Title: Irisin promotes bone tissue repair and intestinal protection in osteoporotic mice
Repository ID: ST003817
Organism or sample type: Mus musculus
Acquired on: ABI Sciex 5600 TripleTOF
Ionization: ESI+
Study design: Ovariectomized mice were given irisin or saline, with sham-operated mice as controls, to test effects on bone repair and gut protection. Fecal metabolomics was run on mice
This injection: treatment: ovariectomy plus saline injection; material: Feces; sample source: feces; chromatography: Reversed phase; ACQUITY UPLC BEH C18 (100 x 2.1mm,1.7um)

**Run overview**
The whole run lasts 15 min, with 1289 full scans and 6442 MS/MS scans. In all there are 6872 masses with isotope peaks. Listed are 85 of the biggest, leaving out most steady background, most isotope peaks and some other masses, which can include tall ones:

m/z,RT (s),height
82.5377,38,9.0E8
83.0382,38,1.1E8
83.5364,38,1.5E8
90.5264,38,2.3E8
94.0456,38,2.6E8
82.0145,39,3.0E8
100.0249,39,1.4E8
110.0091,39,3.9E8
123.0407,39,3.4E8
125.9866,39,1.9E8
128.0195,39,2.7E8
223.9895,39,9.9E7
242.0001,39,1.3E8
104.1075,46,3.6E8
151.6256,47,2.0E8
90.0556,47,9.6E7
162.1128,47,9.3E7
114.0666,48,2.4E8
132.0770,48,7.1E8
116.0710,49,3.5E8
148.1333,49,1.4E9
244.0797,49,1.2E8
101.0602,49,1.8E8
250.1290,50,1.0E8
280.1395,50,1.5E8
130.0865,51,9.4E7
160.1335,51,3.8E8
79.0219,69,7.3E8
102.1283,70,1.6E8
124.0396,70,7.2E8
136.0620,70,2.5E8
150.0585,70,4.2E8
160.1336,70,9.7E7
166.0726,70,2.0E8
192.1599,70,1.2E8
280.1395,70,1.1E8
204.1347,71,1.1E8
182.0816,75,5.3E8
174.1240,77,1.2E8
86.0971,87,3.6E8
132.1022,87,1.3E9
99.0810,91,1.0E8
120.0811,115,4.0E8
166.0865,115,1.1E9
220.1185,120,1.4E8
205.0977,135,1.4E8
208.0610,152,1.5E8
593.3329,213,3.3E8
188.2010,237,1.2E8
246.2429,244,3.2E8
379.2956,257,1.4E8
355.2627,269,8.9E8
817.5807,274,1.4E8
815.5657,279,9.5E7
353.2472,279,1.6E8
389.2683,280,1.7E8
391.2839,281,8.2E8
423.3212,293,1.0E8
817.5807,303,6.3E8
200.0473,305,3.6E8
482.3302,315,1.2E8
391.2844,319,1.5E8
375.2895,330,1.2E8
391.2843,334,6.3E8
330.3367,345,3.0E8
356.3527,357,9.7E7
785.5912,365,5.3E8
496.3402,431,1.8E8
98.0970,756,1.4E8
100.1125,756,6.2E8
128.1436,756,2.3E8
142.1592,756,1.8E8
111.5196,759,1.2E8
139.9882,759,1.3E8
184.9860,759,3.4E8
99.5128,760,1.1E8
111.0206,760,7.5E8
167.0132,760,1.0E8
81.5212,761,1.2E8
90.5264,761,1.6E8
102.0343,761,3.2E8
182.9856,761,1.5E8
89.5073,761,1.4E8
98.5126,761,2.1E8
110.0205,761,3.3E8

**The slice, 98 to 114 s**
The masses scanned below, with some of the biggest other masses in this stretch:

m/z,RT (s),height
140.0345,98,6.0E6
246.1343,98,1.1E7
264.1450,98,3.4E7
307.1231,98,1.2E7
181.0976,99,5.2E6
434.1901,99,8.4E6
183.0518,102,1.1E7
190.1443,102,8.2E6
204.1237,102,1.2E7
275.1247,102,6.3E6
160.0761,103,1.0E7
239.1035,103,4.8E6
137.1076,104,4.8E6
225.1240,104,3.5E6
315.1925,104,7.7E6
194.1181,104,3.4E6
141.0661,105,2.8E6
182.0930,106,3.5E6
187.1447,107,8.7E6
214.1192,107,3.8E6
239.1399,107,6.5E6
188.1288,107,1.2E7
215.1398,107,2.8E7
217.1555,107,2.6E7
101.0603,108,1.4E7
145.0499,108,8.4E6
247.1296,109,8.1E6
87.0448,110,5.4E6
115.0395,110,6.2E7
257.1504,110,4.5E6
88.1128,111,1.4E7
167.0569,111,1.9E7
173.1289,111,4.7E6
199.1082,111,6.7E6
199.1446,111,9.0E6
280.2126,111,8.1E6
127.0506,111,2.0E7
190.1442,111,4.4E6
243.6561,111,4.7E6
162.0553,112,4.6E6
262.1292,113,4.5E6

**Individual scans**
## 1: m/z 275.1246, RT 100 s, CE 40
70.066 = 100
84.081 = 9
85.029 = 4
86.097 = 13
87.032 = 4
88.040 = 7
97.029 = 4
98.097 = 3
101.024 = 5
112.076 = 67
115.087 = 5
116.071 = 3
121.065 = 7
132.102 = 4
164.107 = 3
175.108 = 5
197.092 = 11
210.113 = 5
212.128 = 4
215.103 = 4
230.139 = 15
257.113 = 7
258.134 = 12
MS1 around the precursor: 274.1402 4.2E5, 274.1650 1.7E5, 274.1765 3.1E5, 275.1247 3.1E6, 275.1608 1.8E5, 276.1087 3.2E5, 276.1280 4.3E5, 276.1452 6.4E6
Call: C11H19N2O6+; most likely C11H18N2O6 as [M+H]+. No structure assigned. Confidence 0.76.
Peaks:
70.066 C4H8N+
84.081 C5H10N+
85.029 C4H5O2+
86.097 C5H12N+
88.040 C3H6NO2+
97.029 C5H5O2+
101.024 C4H5O3+
112.076 C6H10NO+
115.087 C5H11N2O+
121.065 C8H9O+
175.108 C7H15N2O3+
197.092 C9H13N2O3+
215.103 C9H15N2O4+
Chance of each structure for C11H18N2O6 [M+H]+:
CC(=O)NCCCC(NC(=O)CCC(=O)O)C(=O)O (in silico): 8%
CC(=O)NC(CCCNC(=O)CCC(=O)O)C(=O)O (in silico): 7%
something else: 85%

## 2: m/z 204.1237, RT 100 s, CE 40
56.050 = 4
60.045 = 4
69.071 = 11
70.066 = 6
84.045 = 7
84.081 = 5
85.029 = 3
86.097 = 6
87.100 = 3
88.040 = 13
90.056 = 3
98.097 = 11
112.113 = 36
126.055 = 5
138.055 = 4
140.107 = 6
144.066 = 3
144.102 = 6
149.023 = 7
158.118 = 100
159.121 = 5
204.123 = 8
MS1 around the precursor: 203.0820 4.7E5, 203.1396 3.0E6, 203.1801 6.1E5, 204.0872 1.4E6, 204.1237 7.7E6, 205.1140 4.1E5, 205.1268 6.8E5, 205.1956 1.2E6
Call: Ion formula C9H18NO4+; adduct and structure open. Confidence 1.00.
Peaks:
69.071 C5H9+
70.066 C4H8N+
84.045 C4H6NO+
84.081 C5H10N+
86.097 C5H12N+
88.040 C3H6NO2+
98.097 C6H12N+
112.113 C7H14N+
126.055 C6H8NO2+
138.055 C7H8NO2+
140.107 C8H14NO+
144.102 C7H14NO2+
158.118 C8H16NO2+
204.123 C9H18NO4+ (precursor)

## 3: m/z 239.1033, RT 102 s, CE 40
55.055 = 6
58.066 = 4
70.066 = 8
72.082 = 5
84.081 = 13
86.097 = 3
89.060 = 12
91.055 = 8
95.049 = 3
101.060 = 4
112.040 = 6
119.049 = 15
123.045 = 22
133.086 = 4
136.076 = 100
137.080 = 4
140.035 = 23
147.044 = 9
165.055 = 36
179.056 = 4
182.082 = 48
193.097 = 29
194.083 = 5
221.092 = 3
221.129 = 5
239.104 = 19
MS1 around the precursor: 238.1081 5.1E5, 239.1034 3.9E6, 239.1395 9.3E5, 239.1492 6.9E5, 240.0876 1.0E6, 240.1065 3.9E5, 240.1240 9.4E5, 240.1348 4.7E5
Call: [M+H]+ of C11H14N2O4. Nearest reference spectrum Gly-Tyr, NCC(=O)NC(Cc1ccc(O)cc1)C(=O)O; the fit is partial, so an isomer is as likely.
Peaks:
70.066 C4H8N+
72.082 C4H10N+
84.081 C5H10N+
86.097 C5H12N+
91.055 C7H7+
119.049 C8H7O+
123.045 C7H7O2+
136.076 C8H10NO+
140.035 C6H6NO3+
147.044 C9H7O2+
165.055 C9H9O3+
182.082 C9H12NO3+
193.097 C10H13N2O2+
221.092 C11H13N2O3+
239.104 C11H15N2O4+ (precursor)

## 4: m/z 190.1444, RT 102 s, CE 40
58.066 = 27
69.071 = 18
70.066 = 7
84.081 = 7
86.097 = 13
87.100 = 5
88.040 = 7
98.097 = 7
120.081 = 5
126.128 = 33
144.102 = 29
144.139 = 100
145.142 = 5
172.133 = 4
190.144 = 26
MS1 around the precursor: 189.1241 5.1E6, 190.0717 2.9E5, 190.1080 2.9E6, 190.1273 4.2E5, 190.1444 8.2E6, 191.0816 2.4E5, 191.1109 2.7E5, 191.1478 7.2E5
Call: C9H20NO3+; most likely C9H19NO3 as [M+H]+. No structure assigned. Confidence 0.96.
Peaks:
58.066 C3H8N+
69.071 C5H9+
70.066 C4H8N+
84.081 C5H10N+
86.097 C5H12N+
88.040 C3H6NO2+
98.097 C6H12N+
120.081 C8H10N+
126.128 C8H16N+
144.102 C7H14NO2+
144.139 C8H18NO+
172.133 C9H18NO2+
190.144 C9H20NO3+ (precursor)
Chance of each structure for C9H19NO3 [M+H]+:
CCC(C)C(NC(C)CO)C(=O)O: 10%
something else: 90%

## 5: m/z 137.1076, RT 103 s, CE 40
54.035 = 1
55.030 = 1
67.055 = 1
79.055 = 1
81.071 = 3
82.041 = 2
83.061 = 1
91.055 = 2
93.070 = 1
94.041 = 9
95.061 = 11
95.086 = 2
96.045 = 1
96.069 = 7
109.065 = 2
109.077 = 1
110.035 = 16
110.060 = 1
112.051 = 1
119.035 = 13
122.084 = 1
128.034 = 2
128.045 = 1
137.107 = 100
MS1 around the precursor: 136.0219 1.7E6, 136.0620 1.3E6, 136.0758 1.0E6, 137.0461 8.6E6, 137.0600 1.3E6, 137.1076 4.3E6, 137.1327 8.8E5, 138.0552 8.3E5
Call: Best ion formula, uncertain: C8H13N2+. The spectrum may be mixed.

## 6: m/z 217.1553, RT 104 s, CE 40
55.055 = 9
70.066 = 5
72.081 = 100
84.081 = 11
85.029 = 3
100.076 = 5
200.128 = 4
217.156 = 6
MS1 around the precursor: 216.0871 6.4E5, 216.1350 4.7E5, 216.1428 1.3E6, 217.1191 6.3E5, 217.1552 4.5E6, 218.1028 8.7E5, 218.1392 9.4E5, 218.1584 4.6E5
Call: C10H21N2O3+; most likely C10H20N2O3 as [M+H]+. No structure assigned. Confidence 0.96. Class: Carboxylic acids and derivatives.
Peaks:
55.055 C4H7+
70.066 C4H8N+
72.081 C4H10N+
84.081 C5H10N+
100.076 C5H10NO+
217.156 C10H21N2O3+ (precursor)
Chance of each structure for C10H20N2O3 [M+H]+:
Valylvaline, CC(C)C(N)C(=O)NC(C(=O)O)C(C)C: 18%
2-(2-aminopentanoylamino)-3-methylbutanoic acid, CCCC(N)C(=O)NC(C(=O)O)C(C)C: 4%
something else: 78%

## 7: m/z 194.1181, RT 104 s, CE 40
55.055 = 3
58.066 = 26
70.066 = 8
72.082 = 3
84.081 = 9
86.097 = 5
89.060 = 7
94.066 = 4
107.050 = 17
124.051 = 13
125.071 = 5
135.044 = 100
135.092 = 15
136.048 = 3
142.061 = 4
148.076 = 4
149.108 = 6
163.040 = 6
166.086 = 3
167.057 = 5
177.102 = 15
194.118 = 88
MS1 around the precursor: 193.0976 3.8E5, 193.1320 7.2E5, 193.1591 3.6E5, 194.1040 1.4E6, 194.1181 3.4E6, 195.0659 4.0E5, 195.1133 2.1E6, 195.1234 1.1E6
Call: Mass differences fit C3H9N to 135.044. Fragments with one fitting formula: 149.108 C9H13N2+, 135.092 C8H11N2+, 124.051 C5H6N3O+, 107.050 C7H7O+, 89.060 C4H9O2+, 86.097 C5H12N+, 84.081 C5H10N+, 70.066 C4H8N+, 58.066 C3H8N+.

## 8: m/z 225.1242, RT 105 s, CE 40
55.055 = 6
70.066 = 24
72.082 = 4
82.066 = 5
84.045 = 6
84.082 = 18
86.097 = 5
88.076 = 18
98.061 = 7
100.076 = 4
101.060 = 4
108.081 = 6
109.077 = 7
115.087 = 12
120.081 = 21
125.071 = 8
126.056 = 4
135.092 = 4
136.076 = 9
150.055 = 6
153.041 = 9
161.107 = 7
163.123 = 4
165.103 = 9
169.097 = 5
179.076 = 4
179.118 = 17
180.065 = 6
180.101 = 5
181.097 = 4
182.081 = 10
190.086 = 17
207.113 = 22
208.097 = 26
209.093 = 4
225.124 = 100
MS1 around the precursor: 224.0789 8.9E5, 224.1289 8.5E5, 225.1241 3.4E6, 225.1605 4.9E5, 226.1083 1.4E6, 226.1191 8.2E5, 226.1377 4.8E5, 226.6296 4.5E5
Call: Best ion formula, uncertain: C11H17N2O3+. Confidence 0.80.
Peaks:
55.055 C4H7+
70.066 C4H8N+
72.082 C4H10N+
82.066 C5H8N+
84.045 C4H6NO+
84.082 C5H10N+
86.097 C5H12N+
88.076 C4H10NO+
98.061 C5H8NO+
100.076 C5H10NO+
101.060 C5H9O2+
108.081 C7H10N+
109.077 C6H9N2+
115.087 C5H11N2O+
120.081 C8H10N+
125.071 C6H9N2O+
126.056 C6H8NO2+
135.092 C8H11N2+
136.076 C8H10NO+
150.055 C8H8NO2+
161.107 C10H13N2+
163.123 C10H15N2+
165.103 C9H13N2O+
169.097 C8H13N2O2+
179.118 C10H15N2O+
180.065 C9H10NO3+
182.081 C9H12NO3+
190.086 C11H12NO2+
207.113 C11H15N2O2+
208.097 C11H14NO3+
209.093 C10H13N2O3+
225.124 C11H17N2O3+ (precursor)

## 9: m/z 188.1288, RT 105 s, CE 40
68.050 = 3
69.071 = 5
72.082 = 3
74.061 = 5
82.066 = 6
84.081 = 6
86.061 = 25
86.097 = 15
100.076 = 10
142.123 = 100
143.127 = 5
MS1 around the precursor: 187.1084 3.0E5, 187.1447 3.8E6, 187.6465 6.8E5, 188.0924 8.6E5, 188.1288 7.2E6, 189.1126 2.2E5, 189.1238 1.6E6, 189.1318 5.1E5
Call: [M+H]+ of C9H17NO3; probably 4-methyl-2-(2-oxopropylamino)pentanoic acid, CC(=O)CNC(CC(C)C)C(=O)O or a near isomer. Confidence 0.74.
Peaks:
69.071 C5H9+
74.061 C3H8NO+
82.066 C5H8N+
84.081 C5H10N+
86.061 C4H8NO+
86.097 C5H12N+
100.076 C5H10NO+
142.123 C8H16NO+

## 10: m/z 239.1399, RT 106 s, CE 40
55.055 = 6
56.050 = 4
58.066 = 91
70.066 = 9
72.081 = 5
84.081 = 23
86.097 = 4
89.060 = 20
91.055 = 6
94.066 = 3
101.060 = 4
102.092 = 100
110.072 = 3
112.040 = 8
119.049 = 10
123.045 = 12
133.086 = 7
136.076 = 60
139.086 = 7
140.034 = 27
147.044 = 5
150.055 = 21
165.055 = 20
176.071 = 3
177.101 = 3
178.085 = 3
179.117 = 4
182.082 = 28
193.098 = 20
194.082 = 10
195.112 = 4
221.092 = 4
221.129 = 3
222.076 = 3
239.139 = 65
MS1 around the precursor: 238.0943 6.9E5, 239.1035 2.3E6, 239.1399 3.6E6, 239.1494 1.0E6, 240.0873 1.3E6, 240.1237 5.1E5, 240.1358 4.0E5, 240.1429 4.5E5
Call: Best ion formula, uncertain: C12H19N2O3+. This spectrum alone may not be enough to confirm it. Confidence 0.64. The spectrum may be mixed.
Peaks:
55.055 C4H7+
58.066 C3H8N+
70.066 C4H8N+
72.081 C4H10N+
84.081 C5H10N+
86.097 C5H12N+
91.055 C7H7+
101.060 C5H9O2+
102.092 C5H12NO+
112.040 C5H6NO2+
119.049 C8H7O+
123.045 C7H7O2+
136.076 C8H10NO+
139.086 C7H11N2O+
140.034 C6H6NO3+
147.044 C9H7O2+
150.055 C8H8NO2+
165.055 C9H9O3+
182.082 C9H12NO3+
193.098 C10H13N2O2+
194.082 C10H12NO3+
239.139 C12H19N2O3+ (precursor)
Chance of each structure for C12H18N2O3 [M+H]+:
1-(1,3-benzodioxol-5-ylamino)-3-(dimethylamino)propan-2-ol, CN(C)CC(O)CNc1ccc2c(c1)OCO2: 10%
something else: 90%

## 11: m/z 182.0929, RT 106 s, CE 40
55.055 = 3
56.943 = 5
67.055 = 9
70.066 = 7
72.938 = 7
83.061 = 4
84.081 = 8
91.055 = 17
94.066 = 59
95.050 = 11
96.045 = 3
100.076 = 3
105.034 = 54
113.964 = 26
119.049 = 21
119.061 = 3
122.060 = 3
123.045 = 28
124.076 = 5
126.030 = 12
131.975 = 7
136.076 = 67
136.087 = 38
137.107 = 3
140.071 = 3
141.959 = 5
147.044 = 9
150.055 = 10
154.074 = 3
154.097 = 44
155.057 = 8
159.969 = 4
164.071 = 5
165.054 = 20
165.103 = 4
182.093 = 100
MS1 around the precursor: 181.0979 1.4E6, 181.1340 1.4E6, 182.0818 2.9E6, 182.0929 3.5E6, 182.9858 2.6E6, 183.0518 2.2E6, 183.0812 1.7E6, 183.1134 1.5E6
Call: Best ion formula, uncertain: C8H12N3O2+. Confidence 0.82. The spectrum may be mixed.
Peaks:
55.055 C4H7+
67.055 C5H7+
70.066 C4H8N+
83.061 C4H7N2+
84.081 C5H10N+
91.055 C7H7+
94.066 C6H8N+
95.050 C6H7O+
96.045 C5H6NO+
100.076 C5H10NO+
105.034 C7H5O+
119.061 C7H7N2+
122.060 C7H8NO+
123.045 C7H7O2+
124.076 C7H10NO+
126.030 C4H4N3O2+
136.087 C7H10N3+
140.071 C7H10NO2+
154.097 C7H12N3O+
182.093 C8H12N3O2+ (precursor)

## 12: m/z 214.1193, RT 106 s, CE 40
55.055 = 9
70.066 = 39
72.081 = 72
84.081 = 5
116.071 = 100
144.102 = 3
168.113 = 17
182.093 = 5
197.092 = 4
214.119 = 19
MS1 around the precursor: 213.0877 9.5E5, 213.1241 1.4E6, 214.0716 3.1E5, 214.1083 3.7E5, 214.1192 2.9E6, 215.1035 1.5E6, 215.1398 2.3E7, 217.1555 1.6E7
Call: C9H16N3O3+; most likely C9H15N3O3 as [M+H]+. No structure assigned. Confidence 0.82.
Peaks:
55.055 C4H7+
70.066 C4H8N+
72.081 C4H10N+
84.081 C5H10N+
116.071 C5H10NO2+
168.113 C8H14N3O+
182.093 C8H12N3O2+
214.119 C9H16N3O3+ (precursor)
Chance of each structure for C9H15N3O3 [M+H]+:
2-[(2S,5S)-3,6-dioxo-5-propan-2-ylpiperazin-2-yl]acetamide, CC(C)C1NC(=O)C(CC(N)=O)NC1=O (in silico): 12%
something else: 88%

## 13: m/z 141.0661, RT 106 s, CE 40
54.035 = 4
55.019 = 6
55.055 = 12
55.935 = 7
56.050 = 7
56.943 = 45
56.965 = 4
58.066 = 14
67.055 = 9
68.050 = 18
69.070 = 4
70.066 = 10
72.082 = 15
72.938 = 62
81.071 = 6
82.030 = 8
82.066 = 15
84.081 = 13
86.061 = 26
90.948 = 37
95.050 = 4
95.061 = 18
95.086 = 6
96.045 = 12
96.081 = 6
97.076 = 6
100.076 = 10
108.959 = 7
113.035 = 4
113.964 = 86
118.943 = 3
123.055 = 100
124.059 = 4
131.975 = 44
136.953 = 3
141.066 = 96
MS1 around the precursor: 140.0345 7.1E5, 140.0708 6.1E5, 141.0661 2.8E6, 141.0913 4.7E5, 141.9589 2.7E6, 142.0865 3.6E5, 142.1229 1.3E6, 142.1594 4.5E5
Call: C6H9N2O2+; most likely C6H8N2O2 as [M+H]+. No structure assigned.

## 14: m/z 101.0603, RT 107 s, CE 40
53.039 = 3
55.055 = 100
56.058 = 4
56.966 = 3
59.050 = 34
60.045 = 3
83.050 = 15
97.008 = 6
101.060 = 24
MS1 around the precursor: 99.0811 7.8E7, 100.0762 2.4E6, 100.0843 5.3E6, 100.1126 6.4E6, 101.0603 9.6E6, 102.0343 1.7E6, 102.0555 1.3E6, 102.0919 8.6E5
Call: Ion formula C5H9O2+; adduct and structure open. Confidence 1.00.
Peaks:
55.055 C4H7+
59.050 C3H7O+
83.050 C5H7O+
101.060 C5H9O2+ (precursor)

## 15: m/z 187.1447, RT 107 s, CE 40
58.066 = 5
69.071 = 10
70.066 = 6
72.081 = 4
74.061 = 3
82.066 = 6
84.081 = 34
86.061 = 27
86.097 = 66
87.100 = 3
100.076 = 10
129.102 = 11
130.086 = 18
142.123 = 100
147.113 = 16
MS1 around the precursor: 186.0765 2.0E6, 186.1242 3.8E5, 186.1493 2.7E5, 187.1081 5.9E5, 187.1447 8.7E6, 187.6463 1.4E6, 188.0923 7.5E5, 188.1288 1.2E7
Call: Best ion formula, uncertain: C9H19N2O2+. Confidence 0.78.
Peaks:
58.066 C3H8N+
69.071 C5H9+
70.066 C4H8N+
82.066 C5H8N+
84.081 C5H10N+
86.061 C4H8NO+
86.097 C5H12N+
100.076 C5H10NO+
129.102 C6H13N2O+
130.086 C6H12NO2+
142.123 C8H16NO+
147.113 C6H15N2O2+

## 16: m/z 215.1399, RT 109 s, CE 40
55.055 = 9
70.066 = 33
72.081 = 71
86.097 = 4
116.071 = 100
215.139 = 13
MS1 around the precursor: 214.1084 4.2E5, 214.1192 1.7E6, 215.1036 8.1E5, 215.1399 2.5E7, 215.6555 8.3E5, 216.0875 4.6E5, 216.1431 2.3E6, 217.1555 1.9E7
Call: Putatively Valylproline (C10H18N2O3, [M+H]+): CC(C)C(N)C(=O)N1CCCC1C(=O)O.
Peaks:
55.055 C4H7+
70.066 C4H8N+ pyrrolinium (proline/pyrrolidine immonium)
72.081 C4H10N+ valine immonium
86.097 C5H12N+
116.071 C5H10NO2+
215.139 C10H19N2O3+ (precursor)

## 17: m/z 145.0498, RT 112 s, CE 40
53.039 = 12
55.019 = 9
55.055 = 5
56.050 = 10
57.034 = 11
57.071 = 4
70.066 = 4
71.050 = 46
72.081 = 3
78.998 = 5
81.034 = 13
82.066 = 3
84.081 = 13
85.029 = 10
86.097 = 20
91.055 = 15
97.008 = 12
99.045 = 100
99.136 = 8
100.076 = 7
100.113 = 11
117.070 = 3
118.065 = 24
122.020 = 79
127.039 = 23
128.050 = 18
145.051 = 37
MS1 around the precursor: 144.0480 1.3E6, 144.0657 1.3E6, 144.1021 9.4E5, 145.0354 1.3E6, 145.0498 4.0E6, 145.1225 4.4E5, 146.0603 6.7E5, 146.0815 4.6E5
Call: Mass differences fit H2O to 127.039, CH2O2 to 99.045, CH2O2 + H2O to 81.034, C2H2O3 to 71.050. Fragments with one fitting formula: 99.045 C5H7O2+, 91.055 C7H7+, 85.029 C4H5O2+, 81.034 C5H5O+, 71.050 C4H7O+, 57.034 C3H5O+, 55.019 C3H3O+, 53.039 C4H5+.

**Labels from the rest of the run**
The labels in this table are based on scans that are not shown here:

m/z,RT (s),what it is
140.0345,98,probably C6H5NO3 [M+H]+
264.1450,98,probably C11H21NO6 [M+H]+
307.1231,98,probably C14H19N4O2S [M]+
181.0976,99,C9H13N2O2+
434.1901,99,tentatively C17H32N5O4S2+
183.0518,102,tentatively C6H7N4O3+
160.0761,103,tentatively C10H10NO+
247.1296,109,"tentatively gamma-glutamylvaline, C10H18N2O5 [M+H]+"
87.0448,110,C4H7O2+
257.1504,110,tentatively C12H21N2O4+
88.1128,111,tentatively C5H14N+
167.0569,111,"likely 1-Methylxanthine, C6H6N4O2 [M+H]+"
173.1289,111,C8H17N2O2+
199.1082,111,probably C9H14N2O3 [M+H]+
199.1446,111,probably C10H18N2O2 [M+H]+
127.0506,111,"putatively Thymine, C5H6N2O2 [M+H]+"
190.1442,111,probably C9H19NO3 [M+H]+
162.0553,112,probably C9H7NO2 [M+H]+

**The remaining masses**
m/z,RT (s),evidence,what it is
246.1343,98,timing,probably [M+H-H2O]+ of the molecule that gives 264.1450 (C11H21NO6)
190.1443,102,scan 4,probably C9H19NO3 [M+H]+
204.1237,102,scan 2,C9H18NO4+
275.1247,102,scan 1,probably C11H18N2O6 [M+H]+
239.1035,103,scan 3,"tentatively Gly-Tyr or an isomer, C11H14N2O4 [M+H]+"
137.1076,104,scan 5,tentatively C8H13N2+ (the spectrum may be mixed)
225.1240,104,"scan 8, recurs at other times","tentatively C11H17N2O3+ (perhaps background, or a peak's tail)"
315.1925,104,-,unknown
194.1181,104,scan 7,unknown
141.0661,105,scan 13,probably C6H8N2O2 [M+H]+
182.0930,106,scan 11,tentatively C8H12N3O2+ (the spectrum may be mixed)
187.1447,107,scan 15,tentatively C9H19N2O2+
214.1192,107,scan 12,probably C9H15N3O3 [M+H]+
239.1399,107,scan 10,tentatively C12H19N2O3+ (the spectrum may be mixed)
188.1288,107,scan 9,"likely 4-methyl-2-(2-oxopropylamino)pentanoic acid or an isomer, C9H17NO3 [M+H]+"
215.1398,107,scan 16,"putatively Valylproline, C10H18N2O3 [M+H]+"
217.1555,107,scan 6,probably C10H20N2O3 [M+H]+
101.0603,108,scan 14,C5H9O2+
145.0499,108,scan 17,unknown
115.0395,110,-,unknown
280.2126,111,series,"probably a PEG-type polymer or detergent, in a series 44.026 Da apart in neutral mass"
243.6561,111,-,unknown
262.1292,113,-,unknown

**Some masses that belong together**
- At 98 s, 2 masses probably come from one molecule, C11H21NO6: 264.1450 [M+H]+ and 246.1343 [M+H-H2O]+.